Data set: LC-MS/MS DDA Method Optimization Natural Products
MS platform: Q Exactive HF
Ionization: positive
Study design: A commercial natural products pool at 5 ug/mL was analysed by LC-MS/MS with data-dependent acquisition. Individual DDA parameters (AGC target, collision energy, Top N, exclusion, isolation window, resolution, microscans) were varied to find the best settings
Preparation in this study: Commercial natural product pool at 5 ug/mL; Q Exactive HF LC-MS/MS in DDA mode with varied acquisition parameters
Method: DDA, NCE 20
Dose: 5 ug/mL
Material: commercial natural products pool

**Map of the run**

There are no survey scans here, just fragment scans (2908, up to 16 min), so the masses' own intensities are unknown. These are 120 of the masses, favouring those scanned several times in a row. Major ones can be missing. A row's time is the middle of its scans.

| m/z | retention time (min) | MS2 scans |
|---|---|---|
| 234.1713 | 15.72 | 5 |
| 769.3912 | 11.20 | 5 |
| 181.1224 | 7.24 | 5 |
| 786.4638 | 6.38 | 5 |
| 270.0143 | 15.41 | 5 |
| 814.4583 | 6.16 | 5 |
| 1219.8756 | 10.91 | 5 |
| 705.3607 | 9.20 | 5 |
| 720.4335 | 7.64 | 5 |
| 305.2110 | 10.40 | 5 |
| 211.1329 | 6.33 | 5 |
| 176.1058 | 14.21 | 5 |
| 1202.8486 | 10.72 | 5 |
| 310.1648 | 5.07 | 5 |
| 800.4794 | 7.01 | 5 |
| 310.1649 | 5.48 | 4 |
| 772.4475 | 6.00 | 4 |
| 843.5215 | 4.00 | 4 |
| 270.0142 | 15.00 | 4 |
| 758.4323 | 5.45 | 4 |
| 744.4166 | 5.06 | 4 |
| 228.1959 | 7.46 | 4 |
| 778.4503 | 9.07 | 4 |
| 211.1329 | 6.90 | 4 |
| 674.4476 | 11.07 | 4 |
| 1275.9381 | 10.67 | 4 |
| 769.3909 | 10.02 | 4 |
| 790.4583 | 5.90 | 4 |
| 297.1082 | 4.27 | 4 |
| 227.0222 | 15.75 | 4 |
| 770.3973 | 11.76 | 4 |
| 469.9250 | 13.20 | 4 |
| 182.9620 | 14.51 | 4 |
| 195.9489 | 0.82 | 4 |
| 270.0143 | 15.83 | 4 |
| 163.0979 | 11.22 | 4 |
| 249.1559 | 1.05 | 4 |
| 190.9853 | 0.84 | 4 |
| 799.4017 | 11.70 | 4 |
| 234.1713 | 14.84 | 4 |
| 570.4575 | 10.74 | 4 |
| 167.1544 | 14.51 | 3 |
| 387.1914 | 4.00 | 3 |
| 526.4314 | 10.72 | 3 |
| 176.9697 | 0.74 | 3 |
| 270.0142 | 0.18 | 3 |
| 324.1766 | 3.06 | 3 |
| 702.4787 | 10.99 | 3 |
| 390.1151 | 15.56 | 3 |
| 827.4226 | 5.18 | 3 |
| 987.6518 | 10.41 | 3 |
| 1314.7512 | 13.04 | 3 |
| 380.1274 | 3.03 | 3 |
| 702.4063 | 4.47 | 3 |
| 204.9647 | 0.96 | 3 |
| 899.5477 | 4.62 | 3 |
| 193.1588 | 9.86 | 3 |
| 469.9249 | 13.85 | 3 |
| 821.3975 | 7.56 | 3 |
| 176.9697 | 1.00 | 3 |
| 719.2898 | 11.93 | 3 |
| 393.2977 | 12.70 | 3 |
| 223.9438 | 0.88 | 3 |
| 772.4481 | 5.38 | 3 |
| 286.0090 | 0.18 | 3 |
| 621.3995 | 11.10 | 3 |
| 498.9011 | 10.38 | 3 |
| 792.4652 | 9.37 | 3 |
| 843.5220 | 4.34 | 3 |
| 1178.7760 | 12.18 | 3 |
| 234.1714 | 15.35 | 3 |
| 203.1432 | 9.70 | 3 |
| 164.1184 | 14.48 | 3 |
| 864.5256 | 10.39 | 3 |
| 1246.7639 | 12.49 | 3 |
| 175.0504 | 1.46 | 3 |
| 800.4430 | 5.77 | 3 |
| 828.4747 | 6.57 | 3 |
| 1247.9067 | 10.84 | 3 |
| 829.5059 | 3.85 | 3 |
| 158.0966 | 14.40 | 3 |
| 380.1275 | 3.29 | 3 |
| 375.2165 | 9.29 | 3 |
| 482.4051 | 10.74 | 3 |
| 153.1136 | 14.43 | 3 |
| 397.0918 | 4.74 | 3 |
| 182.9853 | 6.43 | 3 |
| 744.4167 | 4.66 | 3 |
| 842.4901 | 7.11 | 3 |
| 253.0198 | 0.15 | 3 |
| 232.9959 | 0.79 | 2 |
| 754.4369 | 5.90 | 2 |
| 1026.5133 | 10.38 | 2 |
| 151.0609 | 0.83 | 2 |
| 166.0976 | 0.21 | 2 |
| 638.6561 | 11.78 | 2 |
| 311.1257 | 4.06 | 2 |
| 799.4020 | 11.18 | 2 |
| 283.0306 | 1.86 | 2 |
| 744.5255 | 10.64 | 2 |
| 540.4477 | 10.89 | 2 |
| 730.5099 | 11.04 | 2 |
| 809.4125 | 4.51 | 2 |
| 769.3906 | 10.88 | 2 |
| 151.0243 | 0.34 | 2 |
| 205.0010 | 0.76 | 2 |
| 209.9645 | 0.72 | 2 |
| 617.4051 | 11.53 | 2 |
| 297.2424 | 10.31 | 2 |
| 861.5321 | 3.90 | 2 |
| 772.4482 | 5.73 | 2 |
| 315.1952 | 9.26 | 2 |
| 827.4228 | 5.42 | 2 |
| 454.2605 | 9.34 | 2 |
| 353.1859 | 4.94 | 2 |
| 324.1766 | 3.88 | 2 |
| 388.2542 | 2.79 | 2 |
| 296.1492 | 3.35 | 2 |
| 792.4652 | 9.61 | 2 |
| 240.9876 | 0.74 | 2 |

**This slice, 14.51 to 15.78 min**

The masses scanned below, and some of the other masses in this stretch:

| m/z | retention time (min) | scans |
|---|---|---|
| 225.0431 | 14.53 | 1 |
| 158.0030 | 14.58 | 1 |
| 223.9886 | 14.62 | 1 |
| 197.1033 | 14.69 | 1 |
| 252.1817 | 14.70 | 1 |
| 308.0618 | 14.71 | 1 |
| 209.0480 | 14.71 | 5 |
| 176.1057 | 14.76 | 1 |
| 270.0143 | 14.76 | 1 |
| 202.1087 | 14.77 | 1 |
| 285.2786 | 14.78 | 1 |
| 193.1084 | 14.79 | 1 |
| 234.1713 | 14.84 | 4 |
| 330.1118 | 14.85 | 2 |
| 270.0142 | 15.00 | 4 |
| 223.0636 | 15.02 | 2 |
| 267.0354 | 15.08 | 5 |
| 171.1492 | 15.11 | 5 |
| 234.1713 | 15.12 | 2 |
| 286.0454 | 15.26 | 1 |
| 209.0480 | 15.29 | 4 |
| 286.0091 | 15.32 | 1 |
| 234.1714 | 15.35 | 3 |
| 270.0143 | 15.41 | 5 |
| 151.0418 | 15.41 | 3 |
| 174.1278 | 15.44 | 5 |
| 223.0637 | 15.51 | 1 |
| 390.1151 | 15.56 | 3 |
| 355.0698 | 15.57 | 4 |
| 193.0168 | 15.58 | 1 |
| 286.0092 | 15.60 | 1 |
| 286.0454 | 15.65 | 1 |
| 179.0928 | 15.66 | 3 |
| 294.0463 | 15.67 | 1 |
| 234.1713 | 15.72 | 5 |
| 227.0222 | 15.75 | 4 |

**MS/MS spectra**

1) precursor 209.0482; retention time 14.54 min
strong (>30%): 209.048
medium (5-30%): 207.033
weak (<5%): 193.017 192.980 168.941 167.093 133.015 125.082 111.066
Likely metal adduct ion. A better scan would help confirm this.

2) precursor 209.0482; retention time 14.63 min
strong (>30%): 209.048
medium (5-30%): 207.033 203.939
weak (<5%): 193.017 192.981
Likely inorganic or metal-containing ion. A better scan would help confirm this.

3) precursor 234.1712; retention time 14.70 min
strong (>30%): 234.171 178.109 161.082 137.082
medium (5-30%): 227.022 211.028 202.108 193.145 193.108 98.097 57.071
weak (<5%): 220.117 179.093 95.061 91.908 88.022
Likely formula C12H19N5 ([M+H]+, ion C12H20N5+).
Assigned peaks: 234.171: precursor; 193.145: C10H17N4+ (C2H3N lost); 178.109: C8H12N5+ (C4H8 lost); 161.082: C8H9N4+ (C4H11N lost); 137.082: C6H9N4+ (C6H11N lost); 98.097: C6H12N+; 95.061: C5H7N2+; 57.071: C4H9+

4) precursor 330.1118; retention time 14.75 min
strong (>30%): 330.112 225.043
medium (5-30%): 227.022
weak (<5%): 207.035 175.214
Likely siloxane background ion.

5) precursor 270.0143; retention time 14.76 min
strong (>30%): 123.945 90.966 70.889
Likely siloxane background ion. A better scan would help confirm this.

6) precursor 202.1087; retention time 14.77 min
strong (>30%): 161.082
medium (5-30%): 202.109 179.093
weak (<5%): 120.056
Composition C10H12N5+; not identified further.
Assigned peaks: 202.109: precursor; 161.082: C8H9N4+ (C2H3N lost)

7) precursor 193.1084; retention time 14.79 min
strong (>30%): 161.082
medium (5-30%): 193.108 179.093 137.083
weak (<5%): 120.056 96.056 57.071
Likely formula C9H12N4O ([M+H]+, ion C9H13N4O+).
Assigned peaks: 193.108: precursor; 179.093: C8H11N4O+ (CH2 lost); 161.082: C8H9N4+ (CH4O lost); 137.083: C6H9N4+ (C3H4O lost); 57.071: C4H9+

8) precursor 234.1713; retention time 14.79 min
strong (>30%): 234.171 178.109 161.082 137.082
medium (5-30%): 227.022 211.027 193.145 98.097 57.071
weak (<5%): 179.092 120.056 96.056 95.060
Likely formula C12H19N5 ([M+H]+, ion C12H20N5+).
Assigned peaks: 234.171: precursor; 193.145: C10H17N4+ (C2H3N lost); 178.109: C8H12N5+ (C4H8 lost); 161.082: C8H9N4+ (C4H11N lost); 137.082: C6H9N4+ (C6H11N lost); 98.097: C6H12N+; 95.060: C5H7N2+; 57.071: C4H9+

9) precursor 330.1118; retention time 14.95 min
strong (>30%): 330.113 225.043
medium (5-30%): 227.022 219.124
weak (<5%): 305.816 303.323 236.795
Likely siloxane background ion.

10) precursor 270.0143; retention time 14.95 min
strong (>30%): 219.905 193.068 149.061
Likely siloxane background ion. A better scan would help confirm this.

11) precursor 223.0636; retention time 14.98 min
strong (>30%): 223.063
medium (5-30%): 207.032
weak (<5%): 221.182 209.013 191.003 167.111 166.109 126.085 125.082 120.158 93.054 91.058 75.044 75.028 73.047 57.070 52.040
Likely siloxane background ion.

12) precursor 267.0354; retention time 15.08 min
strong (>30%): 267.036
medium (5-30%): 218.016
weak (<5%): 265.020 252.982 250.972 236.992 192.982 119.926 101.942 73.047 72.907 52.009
Likely metal adduct ion. A better scan would help confirm this.

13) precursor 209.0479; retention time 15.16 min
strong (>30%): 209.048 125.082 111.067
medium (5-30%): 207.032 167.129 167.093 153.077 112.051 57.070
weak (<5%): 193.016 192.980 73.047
Low-mass fragments fit 111.067 C4H7N4+.

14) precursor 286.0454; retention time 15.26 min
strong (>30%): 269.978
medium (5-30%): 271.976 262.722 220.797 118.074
Likely inorganic or metal-containing ion.

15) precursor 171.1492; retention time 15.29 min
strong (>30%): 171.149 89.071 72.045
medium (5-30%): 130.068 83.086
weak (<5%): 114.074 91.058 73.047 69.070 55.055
Likely formula C9H18N2O ([M+H]+, ion C9H19N2O+).
Assigned peaks: 171.149: precursor; 89.071: C3H9N2O+ (C6H10 lost); 83.086: C6H11+ (C3H8N2O lost); 72.045: C3H6NO+ (C6H13N lost)
Chance of each structure for C9H18N2O [M+H]+: 3-Cyclohexyl-1,1-dimethylurea, CN(C)C(=O)NC1CCCCC1 0.15; other 0.85

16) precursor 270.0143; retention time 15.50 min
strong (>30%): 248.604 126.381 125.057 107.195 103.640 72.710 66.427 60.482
Likely siloxane background ion. A better scan would help confirm this.

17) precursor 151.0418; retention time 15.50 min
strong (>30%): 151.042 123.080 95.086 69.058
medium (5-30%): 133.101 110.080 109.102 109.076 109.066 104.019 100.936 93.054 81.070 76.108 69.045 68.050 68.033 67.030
Low-mass fragments fit 93.054 C3H9O3+.

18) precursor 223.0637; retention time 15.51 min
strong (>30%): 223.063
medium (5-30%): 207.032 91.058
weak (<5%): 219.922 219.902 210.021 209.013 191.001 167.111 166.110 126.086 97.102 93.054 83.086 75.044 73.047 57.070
Likely siloxane background ion.

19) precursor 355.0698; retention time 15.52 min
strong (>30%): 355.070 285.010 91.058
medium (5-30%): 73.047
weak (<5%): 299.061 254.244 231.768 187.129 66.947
Likely siloxane background ion.

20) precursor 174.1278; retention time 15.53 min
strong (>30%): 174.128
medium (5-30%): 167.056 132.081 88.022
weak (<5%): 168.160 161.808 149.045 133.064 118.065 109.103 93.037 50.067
Best ion formula, uncertain: C12H16N+.

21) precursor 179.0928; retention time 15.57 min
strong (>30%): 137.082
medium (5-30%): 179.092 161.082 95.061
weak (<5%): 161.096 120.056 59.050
Composition C8H11N4O+; not identified further.
Assigned peaks: 179.092: precursor; 161.082: C8H9N4+ (H2O lost); 137.082: C6H9N4+ (C2H2O lost); 95.061: C5H7N2+ (C3H4N2O lost)

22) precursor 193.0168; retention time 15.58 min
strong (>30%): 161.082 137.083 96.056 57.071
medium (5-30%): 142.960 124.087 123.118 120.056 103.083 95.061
No confident match or formula.

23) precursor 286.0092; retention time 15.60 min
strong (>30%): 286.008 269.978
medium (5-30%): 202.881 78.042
Likely inorganic or metal-containing ion. A better scan would help confirm this.

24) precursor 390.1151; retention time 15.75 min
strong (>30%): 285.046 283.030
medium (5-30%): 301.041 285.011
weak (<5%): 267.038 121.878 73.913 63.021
Tentative formulas, best first: C17H21NNaO8+ 0.11.

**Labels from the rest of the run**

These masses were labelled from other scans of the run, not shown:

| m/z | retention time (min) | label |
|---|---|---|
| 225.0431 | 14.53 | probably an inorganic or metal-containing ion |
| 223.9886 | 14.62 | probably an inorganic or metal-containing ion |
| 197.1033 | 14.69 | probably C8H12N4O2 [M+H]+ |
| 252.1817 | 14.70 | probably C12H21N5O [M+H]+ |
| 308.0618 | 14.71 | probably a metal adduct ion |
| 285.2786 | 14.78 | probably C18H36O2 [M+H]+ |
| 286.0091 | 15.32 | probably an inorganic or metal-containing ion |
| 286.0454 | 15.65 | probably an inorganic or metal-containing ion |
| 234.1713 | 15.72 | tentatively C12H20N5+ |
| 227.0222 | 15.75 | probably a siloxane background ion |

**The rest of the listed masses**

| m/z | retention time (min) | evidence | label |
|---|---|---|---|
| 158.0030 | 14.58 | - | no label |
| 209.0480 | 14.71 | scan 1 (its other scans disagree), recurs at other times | probably a metal adduct ion (perhaps background, or a peak's tail) |
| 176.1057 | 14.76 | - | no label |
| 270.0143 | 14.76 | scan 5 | probably a siloxane background ion |
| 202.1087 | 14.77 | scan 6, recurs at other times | C10H12N5+ (perhaps background, or a peak's tail) |
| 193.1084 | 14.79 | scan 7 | probably C9H12N4O [M+H]+ |
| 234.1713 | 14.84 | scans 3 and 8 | probably C12H19N5 [M+H]+ |
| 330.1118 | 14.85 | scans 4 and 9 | probably a siloxane background ion |
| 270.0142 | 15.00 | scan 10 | probably a siloxane background ion |
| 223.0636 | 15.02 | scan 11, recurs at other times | probably a siloxane background ion (perhaps background, or a peak's tail) |
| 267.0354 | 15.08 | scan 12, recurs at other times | probably a metal adduct ion (perhaps background, or a peak's tail) |
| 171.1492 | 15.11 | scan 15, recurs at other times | probably C9H18N2O [M+H]+ (perhaps background, or a peak's tail) |
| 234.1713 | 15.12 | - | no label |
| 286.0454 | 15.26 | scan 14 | probably an inorganic or metal-containing ion |
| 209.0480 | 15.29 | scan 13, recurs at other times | no label (perhaps background, or a peak's tail) |
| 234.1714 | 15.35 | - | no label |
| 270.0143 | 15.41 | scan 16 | probably a siloxane background ion |
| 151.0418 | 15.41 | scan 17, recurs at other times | no label (perhaps background, or a peak's tail) |
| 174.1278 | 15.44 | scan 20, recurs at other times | tentatively C12H16N+ (perhaps background, or a peak's tail) |
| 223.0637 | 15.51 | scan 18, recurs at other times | probably a siloxane background ion (perhaps background, or a peak's tail) |
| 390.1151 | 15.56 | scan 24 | no label |
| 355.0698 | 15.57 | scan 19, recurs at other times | probably a siloxane background ion (perhaps background, or a peak's tail) |
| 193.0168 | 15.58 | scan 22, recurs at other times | no label (perhaps background, or a peak's tail) |
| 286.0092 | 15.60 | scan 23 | probably an inorganic or metal-containing ion |
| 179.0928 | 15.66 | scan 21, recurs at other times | C8H11N4O+ (perhaps background, or a peak's tail) |
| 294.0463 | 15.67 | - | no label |